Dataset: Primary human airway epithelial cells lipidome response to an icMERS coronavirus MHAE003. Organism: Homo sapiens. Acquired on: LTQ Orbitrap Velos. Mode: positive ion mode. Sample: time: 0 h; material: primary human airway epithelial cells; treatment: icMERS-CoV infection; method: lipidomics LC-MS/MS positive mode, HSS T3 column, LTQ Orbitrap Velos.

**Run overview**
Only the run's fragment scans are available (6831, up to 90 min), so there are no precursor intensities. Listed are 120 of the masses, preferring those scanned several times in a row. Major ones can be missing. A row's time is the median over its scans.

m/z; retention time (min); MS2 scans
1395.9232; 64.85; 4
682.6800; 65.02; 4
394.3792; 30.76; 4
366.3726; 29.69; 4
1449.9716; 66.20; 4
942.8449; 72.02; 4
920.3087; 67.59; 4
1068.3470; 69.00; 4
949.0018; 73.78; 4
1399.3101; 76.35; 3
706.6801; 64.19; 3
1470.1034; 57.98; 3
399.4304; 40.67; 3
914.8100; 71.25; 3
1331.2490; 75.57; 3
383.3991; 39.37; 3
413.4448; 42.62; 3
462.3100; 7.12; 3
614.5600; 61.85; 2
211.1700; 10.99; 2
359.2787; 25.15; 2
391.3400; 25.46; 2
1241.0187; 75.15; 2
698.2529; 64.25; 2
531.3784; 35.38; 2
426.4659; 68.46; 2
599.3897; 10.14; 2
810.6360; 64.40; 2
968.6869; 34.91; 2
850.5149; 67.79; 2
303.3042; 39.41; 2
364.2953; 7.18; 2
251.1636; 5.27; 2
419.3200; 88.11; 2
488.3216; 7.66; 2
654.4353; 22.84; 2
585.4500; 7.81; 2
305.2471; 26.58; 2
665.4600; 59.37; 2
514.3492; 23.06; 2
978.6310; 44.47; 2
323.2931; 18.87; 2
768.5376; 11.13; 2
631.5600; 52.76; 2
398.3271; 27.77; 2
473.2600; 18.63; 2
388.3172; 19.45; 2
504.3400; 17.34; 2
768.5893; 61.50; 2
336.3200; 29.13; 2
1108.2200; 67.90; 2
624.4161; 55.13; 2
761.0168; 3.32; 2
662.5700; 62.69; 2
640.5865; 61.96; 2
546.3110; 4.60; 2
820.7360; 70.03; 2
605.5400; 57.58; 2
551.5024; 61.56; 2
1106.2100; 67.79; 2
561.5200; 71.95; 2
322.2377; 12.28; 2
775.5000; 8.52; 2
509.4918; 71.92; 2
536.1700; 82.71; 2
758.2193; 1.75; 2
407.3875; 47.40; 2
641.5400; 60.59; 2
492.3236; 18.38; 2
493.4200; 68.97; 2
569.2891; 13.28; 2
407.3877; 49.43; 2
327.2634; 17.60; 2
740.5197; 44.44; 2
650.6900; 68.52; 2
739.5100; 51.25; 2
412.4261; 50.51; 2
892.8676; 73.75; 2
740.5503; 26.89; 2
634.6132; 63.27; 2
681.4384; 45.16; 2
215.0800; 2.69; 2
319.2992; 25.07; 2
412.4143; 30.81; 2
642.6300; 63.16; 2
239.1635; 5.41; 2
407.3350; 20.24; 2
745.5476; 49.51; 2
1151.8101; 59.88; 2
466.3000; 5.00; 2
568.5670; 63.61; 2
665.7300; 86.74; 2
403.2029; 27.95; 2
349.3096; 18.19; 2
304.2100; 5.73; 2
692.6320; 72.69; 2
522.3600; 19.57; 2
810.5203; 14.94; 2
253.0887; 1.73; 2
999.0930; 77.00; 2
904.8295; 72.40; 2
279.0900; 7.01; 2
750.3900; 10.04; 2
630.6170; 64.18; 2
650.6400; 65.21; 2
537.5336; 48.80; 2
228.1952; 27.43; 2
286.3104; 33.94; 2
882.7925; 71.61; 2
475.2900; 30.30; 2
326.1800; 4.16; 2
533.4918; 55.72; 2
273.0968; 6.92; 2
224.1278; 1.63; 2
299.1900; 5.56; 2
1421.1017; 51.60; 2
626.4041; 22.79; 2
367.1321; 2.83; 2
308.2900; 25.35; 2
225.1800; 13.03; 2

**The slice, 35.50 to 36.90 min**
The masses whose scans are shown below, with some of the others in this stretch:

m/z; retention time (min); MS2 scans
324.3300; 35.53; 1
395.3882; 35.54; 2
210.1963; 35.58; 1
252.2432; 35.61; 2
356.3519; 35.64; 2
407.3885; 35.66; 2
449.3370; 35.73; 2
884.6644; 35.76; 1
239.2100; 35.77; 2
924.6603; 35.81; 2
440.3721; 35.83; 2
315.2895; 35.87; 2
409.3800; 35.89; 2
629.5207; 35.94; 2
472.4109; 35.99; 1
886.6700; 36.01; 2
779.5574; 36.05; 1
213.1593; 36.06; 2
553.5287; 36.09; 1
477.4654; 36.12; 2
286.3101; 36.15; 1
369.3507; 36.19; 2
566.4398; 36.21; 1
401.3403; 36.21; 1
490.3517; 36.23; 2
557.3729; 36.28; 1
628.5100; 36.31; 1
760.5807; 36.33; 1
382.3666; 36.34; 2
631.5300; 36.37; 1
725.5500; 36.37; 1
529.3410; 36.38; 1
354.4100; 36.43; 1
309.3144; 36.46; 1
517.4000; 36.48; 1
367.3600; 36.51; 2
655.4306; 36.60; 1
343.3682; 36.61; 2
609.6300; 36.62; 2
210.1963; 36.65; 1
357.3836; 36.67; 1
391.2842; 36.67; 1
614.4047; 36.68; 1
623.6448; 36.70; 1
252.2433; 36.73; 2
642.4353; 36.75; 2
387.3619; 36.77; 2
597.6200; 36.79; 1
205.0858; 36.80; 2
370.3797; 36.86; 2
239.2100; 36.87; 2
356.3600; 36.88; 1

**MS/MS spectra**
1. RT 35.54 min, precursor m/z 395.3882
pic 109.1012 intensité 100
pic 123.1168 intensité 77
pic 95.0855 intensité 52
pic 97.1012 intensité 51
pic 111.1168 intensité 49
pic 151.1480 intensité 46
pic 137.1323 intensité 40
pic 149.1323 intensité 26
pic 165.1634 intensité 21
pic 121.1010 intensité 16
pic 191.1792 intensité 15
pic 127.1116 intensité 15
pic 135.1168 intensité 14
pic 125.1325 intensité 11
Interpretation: Likely formula C26H50O2 ([M+H]+, ion C26H51O2+). Estimated probability 0.81.
Peak assignments:
  95.0855 C7H11+
  97.1012 C7H13+
  109.1012 C8H13+
  111.1168 C8H15+
  121.1010 C9H13+
  123.1168 C9H15+
  125.1325 C9H17+
  127.1116 C8H15O+
  135.1168 C10H15+
  137.1323 C10H17+
  149.1323 C11H17+
  151.1480 C11H19+
  165.1634 C12H21+
  191.1792 C14H23+

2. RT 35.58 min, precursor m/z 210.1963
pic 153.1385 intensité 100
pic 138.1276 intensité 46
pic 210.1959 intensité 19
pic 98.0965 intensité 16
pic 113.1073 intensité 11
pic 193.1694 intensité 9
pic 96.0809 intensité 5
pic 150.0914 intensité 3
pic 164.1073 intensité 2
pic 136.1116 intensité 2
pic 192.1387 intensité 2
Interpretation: Likely formula C12H23N3 ([M+H]+, ion C12H24N3+). Estimated probability 0.85.
Peak assignments:
  96.0809 C6H10N+
  98.0965 C6H12N+
  113.1073 C6H13N2+ (C6H11N lost)
  138.1276 C9H16N+ (C3H8N2 lost)
  153.1385 C9H17N2+ (C3H7N lost)
  193.1694 C12H21N2+ (NH3 lost)
  210.1959 C12H24N3+ (precursor)

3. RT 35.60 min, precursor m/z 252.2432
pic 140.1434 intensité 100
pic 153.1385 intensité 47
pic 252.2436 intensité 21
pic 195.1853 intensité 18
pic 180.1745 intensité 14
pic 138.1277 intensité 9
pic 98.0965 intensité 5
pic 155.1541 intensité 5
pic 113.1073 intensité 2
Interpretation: Likely formula C15H29N3 ([M+H]+, ion C15H30N3+). Estimated probability 0.98.
Peak assignments:
  98.0965 C6H12N+
  138.1277 C9H16N+
  140.1434 C9H18N+
  153.1385 C9H17N2+ (C6H13N lost)
  155.1541 C9H19N2+ (C6H11N lost)
  180.1745 C12H22N+ (C3H8N2 lost)
  195.1853 C12H23N2+ (C3H7N lost)
  252.2436 C15H30N3+ (precursor)

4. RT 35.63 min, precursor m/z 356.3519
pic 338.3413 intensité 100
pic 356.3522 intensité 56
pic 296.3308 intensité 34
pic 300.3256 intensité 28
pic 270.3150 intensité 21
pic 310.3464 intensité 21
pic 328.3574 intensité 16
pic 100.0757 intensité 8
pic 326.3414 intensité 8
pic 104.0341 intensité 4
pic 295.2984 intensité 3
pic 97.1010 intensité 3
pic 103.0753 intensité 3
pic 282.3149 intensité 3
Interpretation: Likely formula C22H45NO2 ([M+H]+, ion C22H46NO2+). Estimated probability 0.97.
Peak assignments:
  100.0757 C5H10NO+
  270.3150 C18H40N+ (C4H6O2 lost)
  296.3308 C20H42N+ (C2H4O2 lost)
  300.3256 C19H42NO+ (C3H4O lost)
  310.3464 C21H44N+ (CH2O2 lost)
  326.3414 C21H44NO+ (CH2O lost)
  328.3574 C21H46NO+ (CO lost)
  338.3413 C22H44NO+ (H2O lost)
  356.3522 C22H46NO2+ (precursor)

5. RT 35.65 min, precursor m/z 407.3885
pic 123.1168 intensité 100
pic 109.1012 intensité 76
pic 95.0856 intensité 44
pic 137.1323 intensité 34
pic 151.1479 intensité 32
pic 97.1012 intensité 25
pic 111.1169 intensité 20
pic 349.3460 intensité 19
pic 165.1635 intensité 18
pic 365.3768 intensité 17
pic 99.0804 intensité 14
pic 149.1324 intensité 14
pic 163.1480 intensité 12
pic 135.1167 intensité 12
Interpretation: Likely formula C27H50O2 ([M+H]+, ion C27H51O2+). Estimated probability 0.91.
Peak assignments:
  95.0856 C7H11+
  97.1012 C7H13+
  99.0804 C6H11O+
  109.1012 C8H13+
  111.1169 C8H15+
  123.1168 C9H15+
  135.1167 C10H15+
  137.1323 C10H17+
  149.1324 C11H17+
  151.1479 C11H19+
  163.1480 C12H19+
  165.1635 C12H21+
  349.3460 C24H45O+ (C3H6O lost)
  365.3768 C25H49O+ (C2H2O lost)

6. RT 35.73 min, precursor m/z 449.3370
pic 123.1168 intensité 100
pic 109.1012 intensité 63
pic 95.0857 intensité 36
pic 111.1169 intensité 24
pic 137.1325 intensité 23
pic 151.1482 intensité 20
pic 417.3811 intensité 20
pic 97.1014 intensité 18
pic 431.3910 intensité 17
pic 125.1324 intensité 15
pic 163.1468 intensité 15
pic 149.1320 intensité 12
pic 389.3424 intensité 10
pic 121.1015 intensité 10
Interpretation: Small ions: 151.1482 C11H19+, 149.1320 C11H17+, 137.1325 C10H17+, 125.1324 C9H17+, 123.1168 C9H15+, 121.1015 C9H13+, 111.1169 C8H15+, 109.1012 C8H13+, 97.1014 C7H13+, 95.0857 C7H11+. Ranked ion formulas (unconfirmed): C26H45N2O4+, score 0.47.

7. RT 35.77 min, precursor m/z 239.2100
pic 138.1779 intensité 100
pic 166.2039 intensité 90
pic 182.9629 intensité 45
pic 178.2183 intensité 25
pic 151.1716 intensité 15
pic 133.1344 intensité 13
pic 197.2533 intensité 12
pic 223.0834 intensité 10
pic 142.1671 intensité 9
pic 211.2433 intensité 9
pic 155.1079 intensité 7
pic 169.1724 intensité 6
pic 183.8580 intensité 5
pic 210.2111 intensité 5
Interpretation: The ion is C14H27N2O+. A better scan would help confirm this. Some main peaks are unassigned, so the spectrum may be mixed.

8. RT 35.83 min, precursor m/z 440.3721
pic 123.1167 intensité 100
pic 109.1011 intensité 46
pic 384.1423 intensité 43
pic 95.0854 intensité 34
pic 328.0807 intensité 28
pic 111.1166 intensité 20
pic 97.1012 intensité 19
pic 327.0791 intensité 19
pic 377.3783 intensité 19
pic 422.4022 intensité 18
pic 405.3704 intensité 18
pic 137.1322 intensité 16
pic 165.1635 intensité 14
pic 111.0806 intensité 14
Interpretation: Tentative composition C26H50NO4+. Estimated probability 0.77.
Peak assignments:
  95.0854 C7H11+
  97.1012 C7H13+
  109.1011 C8H13+
  111.0806 C7H11O+
  111.1166 C8H15+
  123.1167 C9H15+
  137.1322 C10H17+
  165.1635 C12H21+

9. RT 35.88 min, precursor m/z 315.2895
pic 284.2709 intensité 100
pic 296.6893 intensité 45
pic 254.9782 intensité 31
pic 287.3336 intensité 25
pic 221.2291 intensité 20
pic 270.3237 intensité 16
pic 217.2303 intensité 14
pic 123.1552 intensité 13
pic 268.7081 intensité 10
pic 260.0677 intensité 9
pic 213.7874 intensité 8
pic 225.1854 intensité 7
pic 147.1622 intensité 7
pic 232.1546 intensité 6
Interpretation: Tentative composition C19H39O3+. A better scan would help confirm this. Some main peaks are unassigned, so the spectrum may be mixed.

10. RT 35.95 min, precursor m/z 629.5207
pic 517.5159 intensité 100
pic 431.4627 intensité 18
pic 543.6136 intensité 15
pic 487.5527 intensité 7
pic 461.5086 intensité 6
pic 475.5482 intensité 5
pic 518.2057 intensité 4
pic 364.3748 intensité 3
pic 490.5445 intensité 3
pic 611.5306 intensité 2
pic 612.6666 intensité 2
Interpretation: Likely inorganic or metal-containing ion. Estimated probability 0.80.

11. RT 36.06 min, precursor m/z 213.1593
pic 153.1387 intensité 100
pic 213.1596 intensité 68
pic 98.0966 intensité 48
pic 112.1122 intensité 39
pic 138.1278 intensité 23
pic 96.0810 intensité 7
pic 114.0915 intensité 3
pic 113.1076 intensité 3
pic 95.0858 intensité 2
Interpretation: The ion is C11H21N2O2+. Estimated probability 0.99.
Peak assignments:
  96.0810 C6H10N+
  98.0966 C6H12N+
  112.1122 C7H14N+
  138.1278 C9H16N+ (C2H5NO2 lost)
  153.1387 C9H17N2+ (C2H4O2 lost)
  213.1596 C11H21N2O2+ (precursor)

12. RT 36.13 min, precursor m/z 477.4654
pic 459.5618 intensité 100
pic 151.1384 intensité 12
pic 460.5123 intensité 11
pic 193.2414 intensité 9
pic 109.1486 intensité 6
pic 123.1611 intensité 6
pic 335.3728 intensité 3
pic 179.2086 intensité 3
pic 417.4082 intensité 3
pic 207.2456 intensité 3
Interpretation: The ion is C32H61O2+. A better scan would help confirm this. Some main peaks are unassigned, so the spectrum may be mixed.

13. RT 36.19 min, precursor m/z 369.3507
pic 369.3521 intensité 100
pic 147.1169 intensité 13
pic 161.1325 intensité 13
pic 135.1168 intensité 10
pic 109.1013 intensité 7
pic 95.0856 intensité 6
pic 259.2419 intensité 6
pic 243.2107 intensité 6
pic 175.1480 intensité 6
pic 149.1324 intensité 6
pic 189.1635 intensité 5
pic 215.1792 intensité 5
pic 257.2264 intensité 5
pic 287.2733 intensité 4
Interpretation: The ion is C27H45+. Estimated probability 1.00. Likely class: Steroids and steroid derivatives.
Peak assignments:
  95.0856 C7H11+
  109.1013 C8H13+
  135.1168 C10H15+
  147.1169 C11H15+
  149.1324 C11H17+
  161.1325 C12H17+
  175.1480 C13H19+
  189.1635 C14H21+
  215.1792 C16H23+
  243.2107 C18H27+
  257.2264 C19H29+
  259.2419 C19H31+
  287.2733 C21H35+ (C6H10 lost)
  369.3521 C27H45+ (precursor)

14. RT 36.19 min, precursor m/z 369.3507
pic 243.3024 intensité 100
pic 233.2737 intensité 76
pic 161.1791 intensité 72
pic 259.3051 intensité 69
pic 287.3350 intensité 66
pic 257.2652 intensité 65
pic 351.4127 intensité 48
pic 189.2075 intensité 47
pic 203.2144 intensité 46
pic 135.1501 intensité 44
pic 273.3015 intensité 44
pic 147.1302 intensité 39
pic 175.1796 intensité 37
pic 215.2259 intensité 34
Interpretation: The ion is C27H45+. A better scan would help confirm this. Some main peaks are unassigned, so the spectrum may be mixed.

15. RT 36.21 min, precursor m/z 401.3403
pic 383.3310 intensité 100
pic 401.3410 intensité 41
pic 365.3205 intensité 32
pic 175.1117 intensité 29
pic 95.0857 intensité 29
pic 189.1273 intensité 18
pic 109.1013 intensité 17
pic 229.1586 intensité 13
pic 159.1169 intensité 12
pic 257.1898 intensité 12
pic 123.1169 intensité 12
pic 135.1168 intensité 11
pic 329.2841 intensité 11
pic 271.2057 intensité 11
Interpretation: The ion is C27H45O2+. Estimated probability 1.00. Likely class: Steroids and steroid derivatives.
Peak assignments:
  95.0857 C7H11+
  109.1013 C8H13+
  123.1169 C9H15+
  135.1168 C10H15+
  159.1169 C12H15+
  175.1117 C12H15O+
  189.1273 C13H17O+
  229.1586 C16H21O+
  257.1898 C18H25O+
  271.2057 C19H27O+
  329.2841 C23H37O+ (C4H8O lost)
  365.3205 C27H41+ (2 H2O lost)
  383.3310 C27H43O+ (H2O lost)
  401.3410 C27H45O2+ (precursor)

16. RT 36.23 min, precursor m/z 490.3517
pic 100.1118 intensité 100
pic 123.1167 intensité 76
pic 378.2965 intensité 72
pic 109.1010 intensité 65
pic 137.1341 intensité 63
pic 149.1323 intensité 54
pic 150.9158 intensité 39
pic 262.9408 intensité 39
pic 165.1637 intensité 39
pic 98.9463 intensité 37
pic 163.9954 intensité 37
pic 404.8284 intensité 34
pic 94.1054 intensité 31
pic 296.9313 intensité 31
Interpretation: Tentative composition C29H48NO5+.

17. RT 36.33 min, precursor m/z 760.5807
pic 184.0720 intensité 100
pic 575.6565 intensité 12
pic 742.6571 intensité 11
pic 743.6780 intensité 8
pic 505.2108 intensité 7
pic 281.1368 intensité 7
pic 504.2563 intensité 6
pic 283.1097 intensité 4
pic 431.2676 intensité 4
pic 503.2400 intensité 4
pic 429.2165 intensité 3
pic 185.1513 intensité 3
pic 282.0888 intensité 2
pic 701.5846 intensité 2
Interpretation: Lipid: PC 34:1 (C42H82NO8P, [M+H]+). Sum composition; the individual chains are not resolved.
Peak assignments:
  283.1097 C14H20O4P+

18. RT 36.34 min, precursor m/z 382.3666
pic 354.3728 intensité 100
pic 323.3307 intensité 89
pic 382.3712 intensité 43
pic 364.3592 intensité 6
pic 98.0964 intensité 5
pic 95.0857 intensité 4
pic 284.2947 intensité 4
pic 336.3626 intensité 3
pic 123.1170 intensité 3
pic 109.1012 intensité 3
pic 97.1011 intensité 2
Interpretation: Likely formula C24H47NO2 ([M+H]+, ion C24H48NO2+). Estimated probability 0.76.
Peak assignments:
  95.0857 C7H11+
  98.0964 C6H12N+
  284.2947 C18H38NO+ (C6H10O lost)
  323.3307 C22H43O+ (C2H5NO lost)
  354.3728 C23H48NO+ (CO lost)
  382.3712 C24H48NO2+ (precursor)

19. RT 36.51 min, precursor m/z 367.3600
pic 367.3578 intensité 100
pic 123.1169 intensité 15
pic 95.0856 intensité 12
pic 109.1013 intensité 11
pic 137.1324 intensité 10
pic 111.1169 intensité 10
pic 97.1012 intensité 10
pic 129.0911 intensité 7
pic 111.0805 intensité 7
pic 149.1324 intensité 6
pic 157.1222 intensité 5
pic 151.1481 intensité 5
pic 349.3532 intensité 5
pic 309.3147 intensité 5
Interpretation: Small ions: 157.1222 C9H17O2+, 151.1481 C11H19+, 149.1324 C11H17+, 137.1324 C10H17+, 129.0911 C7H13O2+, 123.1169 C9H15+, 111.1169 C8H15+, 111.0805 C7H11O+, 109.1013 C8H13+, 97.1012 C7H13+, 95.0856 C7H11+.

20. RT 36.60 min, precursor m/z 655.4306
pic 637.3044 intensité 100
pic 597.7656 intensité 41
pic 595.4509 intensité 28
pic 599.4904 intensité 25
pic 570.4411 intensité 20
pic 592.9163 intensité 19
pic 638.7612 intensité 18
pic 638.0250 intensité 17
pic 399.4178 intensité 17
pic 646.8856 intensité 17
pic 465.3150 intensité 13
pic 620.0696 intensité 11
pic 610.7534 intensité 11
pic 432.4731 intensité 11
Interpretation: Tentative composition C38H59N2O7+. This ion alone may not settle the call.

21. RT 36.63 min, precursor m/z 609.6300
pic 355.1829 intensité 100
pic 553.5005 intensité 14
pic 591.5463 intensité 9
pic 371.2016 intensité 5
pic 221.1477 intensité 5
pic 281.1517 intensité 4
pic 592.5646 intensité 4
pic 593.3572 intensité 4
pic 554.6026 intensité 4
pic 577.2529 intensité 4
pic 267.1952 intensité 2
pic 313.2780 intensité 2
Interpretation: Likely siloxane background ion. A better scan would help confirm this. Estimated probability 0.93.

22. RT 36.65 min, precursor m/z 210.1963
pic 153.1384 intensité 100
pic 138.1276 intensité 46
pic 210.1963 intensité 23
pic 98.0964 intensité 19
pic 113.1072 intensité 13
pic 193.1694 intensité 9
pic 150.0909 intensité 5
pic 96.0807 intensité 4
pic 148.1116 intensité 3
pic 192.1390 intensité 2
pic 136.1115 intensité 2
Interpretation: Likely formula C12H23N3 ([M+H]+, ion C12H24N3+). Estimated probability 0.85.
Peak assignments:
  98.0964 C6H12N+
  113.1072 C6H13N2+ (C6H11N lost)
  138.1276 C9H16N+ (C3H8N2 lost)
  153.1384 C9H17N2+ (C3H7N lost)
  193.1694 C12H21N2+ (NH3 lost)
  210.1963 C12H24N3+ (precursor)

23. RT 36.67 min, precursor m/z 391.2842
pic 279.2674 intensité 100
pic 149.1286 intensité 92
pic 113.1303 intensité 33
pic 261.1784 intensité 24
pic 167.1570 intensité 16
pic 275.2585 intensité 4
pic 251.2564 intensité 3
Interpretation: Tentative composition C24H39O4+. Some main peaks are unassigned, so the spectrum may be mixed.

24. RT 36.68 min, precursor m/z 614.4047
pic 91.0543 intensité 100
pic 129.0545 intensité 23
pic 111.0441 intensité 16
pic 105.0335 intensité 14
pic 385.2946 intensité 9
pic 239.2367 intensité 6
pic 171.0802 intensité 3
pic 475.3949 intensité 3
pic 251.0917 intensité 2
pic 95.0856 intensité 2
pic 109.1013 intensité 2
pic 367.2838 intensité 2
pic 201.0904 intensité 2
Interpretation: Likely formula C36H52O7 ([M+NH4]+, ion C36H56NO7+). Estimated probability 0.86.
Chance of each structure for C36H52O7 [M+NH4]+:
  0.18 CCCCCCCCCCCCCCCC(=O)OCC(O)C1OC(c2ccccc2)OC2COC(c3ccccc3)OC21
  0.10 CC(C)CCCCCCCCCCCCC(=O)OCC(O)C1OC(c2ccccc2)OC2COC(c3ccccc3)OC21
  0.72 not listed
Peak assignments:
  91.0543 C7H7+
  105.0335 C7H5O+
  111.0441 C6H7O2+
  129.0545 C6H9O3+
  239.2367 C16H31O+
  385.2946 C22H41O5+

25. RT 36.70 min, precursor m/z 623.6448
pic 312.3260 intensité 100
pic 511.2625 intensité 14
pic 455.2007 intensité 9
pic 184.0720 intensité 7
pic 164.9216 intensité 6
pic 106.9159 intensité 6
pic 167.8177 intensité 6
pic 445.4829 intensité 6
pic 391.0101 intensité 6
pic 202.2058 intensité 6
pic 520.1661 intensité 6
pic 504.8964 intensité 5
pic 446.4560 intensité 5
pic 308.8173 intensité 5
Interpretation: Tentative composition C40H83N2O2+. Estimated probability 0.61.
Peak assignments:
  312.3260 C20H42NO+

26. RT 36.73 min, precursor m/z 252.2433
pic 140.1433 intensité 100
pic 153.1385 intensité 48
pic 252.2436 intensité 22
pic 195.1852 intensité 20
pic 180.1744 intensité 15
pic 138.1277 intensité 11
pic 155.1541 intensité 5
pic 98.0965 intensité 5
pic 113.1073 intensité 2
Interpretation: Likely formula C15H29N3 ([M+H]+, ion C15H30N3+). Estimated probability 0.98.
Peak assignments:
  98.0965 C6H12N+
  138.1277 C9H16N+
  140.1433 C9H18N+
  153.1385 C9H17N2+ (C6H13N lost)
  155.1541 C9H19N2+ (C6H11N lost)
  180.1744 C12H22N+ (C3H8N2 lost)
  195.1852 C12H23N2+ (C3H7N lost)
  252.2436 C15H30N3+ (precursor)

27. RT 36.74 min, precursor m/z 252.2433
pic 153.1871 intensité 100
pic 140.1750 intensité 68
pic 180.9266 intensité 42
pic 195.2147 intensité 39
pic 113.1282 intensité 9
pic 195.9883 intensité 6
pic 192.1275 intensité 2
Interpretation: The ion is C15H30N3+. A better scan would help confirm this. Some main peaks are unassigned, so the spectrum may be mixed.

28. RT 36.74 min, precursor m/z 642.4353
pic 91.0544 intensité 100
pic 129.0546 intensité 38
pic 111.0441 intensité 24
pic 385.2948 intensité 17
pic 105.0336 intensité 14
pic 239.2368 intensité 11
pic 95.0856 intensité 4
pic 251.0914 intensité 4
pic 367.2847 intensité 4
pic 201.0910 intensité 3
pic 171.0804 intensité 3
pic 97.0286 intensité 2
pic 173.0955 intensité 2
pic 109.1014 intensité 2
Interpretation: Likely formula C38H56O7 ([M+NH4]+, ion C38H60NO7+). Estimated probability 0.94.
Chance of each structure for C38H56O7 [M+NH4]+:
  0.06 CCCCCCCCCCCCCCCCCC(=O)OCC(O)C1OC(c2ccccc2)OC2COC(c3ccccc3)OC21
  0.04 CC(C)CCCCCCCCCCCCCCC(=O)OCC(O)C1OC(c2ccccc2)OC2COC(c3ccccc3)OC21
  0.90 not listed
Peak assignments:
  91.0544 C7H7+
  105.0336 C7H5O+
  111.0441 C6H7O2+
  129.0546 C6H9O3+
  239.2368 C16H31O+
  385.2948 C22H41O5+

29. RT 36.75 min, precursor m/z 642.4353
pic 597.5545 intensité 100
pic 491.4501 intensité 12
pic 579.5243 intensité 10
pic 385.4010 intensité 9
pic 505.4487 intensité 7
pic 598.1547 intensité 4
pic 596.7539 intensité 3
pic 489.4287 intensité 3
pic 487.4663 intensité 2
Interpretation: The ion is C38H60NO7+. A better scan would help confirm this. Some main peaks are unassigned, so the spectrum may be mixed.

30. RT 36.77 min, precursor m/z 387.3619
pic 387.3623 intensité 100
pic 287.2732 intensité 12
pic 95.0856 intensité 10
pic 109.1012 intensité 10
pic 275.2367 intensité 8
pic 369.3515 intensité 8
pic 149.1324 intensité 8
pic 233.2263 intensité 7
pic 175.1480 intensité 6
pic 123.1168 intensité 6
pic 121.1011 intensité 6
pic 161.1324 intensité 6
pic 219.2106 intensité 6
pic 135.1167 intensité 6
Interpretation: The ion is C27H47O+. Estimated probability 1.00. Likely class: Steroids and steroid derivatives.
Peak assignments:
  95.0856 C7H11+
  109.1012 C8H13+
  121.1011 C9H13+
  123.1168 C9H15+
  135.1167 C10H15+
  149.1324 C11H17+
  161.1324 C12H17+
  175.1480 C13H19+
  219.2106 C16H27+
  233.2263 C17H29+
  275.2367 C19H31O+
  287.2732 C21H35+
  369.3515 C27H45+ (H2O lost)
  387.3623 C27H47O+ (precursor)

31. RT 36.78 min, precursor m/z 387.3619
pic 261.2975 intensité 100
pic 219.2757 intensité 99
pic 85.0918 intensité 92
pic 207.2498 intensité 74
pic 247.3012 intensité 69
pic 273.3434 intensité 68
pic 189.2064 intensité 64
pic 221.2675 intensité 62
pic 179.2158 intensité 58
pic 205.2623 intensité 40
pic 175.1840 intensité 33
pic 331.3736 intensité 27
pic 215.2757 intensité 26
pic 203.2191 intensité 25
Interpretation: The ion is C27H47O+. A better scan would help confirm this. Some main peaks are unassigned, so the spectrum may be mixed.

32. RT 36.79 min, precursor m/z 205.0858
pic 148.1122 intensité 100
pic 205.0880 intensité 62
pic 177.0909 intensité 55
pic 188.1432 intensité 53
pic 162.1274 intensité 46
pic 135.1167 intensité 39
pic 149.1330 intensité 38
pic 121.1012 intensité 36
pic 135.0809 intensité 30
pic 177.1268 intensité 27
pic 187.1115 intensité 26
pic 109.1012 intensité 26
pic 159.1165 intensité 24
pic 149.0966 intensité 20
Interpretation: Tentative composition C12H13O3+. A better scan would help confirm this.

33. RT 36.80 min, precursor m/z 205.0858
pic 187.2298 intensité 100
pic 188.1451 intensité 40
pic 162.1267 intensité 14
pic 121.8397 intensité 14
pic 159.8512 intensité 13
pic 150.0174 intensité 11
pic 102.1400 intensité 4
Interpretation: Tentative composition C12H13O3+. A better scan would help confirm this. Some main peaks are unassigned, so the spectrum may be mixed.

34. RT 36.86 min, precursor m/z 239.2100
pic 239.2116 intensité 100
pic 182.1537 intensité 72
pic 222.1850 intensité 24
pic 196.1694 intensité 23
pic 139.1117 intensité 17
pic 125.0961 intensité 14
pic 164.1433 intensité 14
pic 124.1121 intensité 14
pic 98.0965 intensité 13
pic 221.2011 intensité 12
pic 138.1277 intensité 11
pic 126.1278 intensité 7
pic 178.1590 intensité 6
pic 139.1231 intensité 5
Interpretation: Likely formula C14H26N2O ([M+H]+, ion C14H27N2O+). Estimated probability 0.71.
Peak assignments:
  98.0965 C6H12N+
  124.1121 C8H14N+
  125.0961 C8H13O+
  126.1278 C8H16N+
  138.1277 C9H16N+
  139.1117 C9H15O+
  139.1231 C8H15N2+
  164.1433 C11H18N+ (C3H9NO lost)
  178.1590 C12H20N+ (C2H7NO lost)
  182.1537 C11H20NO+ (C3H7N lost)
  196.1694 C12H22NO+ (C2H5N lost)
  221.2011 C14H25N2+ (H2O lost)
  222.1850 C14H24NO+ (NH3 lost)
  239.2116 C14H27N2O+ (precursor)

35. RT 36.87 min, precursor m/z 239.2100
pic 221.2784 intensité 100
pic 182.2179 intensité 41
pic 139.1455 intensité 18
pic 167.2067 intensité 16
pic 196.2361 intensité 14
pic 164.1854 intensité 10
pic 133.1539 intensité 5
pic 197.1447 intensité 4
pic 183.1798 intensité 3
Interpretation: The ion is C14H27N2O+. A better scan would help confirm this. Some main peaks are unassigned, so the spectrum may be mixed.

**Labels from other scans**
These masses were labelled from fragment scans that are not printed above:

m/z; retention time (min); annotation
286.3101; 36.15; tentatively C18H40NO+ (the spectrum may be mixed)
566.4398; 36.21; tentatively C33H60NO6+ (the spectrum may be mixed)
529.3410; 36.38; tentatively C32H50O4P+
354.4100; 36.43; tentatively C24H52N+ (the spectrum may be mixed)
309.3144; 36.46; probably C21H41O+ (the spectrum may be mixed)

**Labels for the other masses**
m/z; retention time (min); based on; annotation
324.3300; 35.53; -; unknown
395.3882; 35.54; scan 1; probably C26H50O2 [M+H]+
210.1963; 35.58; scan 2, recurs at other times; probably C12H23N3 [M+H]+ (perhaps background, or a peak's tail)
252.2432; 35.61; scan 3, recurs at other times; probably C15H29N3 [M+H]+ (perhaps background, or a peak's tail)
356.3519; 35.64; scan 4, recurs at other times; probably C22H45NO2 [M+H]+ (perhaps background, or a peak's tail)
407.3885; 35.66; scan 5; probably C27H50O2 [M+H]+
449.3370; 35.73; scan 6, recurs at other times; unknown (perhaps background, or a peak's tail)
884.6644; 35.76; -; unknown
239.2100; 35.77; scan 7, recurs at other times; probably C14H27N2O+ (the spectrum may be mixed) (perhaps background, or a peak's tail)
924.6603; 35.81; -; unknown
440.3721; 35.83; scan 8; tentatively C26H50NO4+
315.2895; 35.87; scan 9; tentatively C19H39O3+ (the spectrum may be mixed)
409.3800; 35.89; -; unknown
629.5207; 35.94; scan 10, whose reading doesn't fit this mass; unknown
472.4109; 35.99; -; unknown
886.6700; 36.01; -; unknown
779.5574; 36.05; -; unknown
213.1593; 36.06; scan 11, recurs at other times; C11H21N2O2+ (perhaps background, or a peak's tail)
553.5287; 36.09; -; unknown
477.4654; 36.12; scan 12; probably C32H61O2+ (the spectrum may be mixed)
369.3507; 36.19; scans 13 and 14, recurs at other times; C27H45+ (perhaps background, or a peak's tail)
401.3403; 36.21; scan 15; C27H45O2+
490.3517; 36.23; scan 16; tentatively C29H48NO5+
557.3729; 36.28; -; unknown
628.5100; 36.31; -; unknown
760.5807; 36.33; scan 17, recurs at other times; PC 34:1, C42H82NO8P [M+H]+ (perhaps background, or a peak's tail)
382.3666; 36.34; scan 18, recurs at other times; probably C24H47NO2 [M+H]+ (perhaps background, or a peak's tail)
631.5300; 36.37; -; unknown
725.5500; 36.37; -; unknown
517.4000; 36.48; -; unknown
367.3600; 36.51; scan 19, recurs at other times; unknown (perhaps background, or a peak's tail)
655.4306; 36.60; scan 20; tentatively C38H59N2O7+
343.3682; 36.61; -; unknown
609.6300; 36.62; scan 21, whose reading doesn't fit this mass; unknown
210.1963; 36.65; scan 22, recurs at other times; probably C12H23N3 [M+H]+ (perhaps background, or a peak's tail)
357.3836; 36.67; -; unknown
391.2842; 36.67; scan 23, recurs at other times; tentatively C24H39O4+ (the spectrum may be mixed) (perhaps background, or a peak's tail)
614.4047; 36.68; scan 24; probably C36H52O7 [M+NH4]+
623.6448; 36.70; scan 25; tentatively C40H83N2O2+
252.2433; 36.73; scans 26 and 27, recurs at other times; probably C15H29N3 [M+H]+ (perhaps background, or a peak's tail)
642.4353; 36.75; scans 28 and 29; probably C38H56O7 [M+NH4]+
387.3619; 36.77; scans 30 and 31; C27H47O+
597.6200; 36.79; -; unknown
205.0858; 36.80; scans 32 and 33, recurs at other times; tentatively C12H13O3+ (perhaps background, or a peak's tail)
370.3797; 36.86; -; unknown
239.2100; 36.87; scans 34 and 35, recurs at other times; probably C14H26N2O [M+H]+ (perhaps background, or a peak's tail)
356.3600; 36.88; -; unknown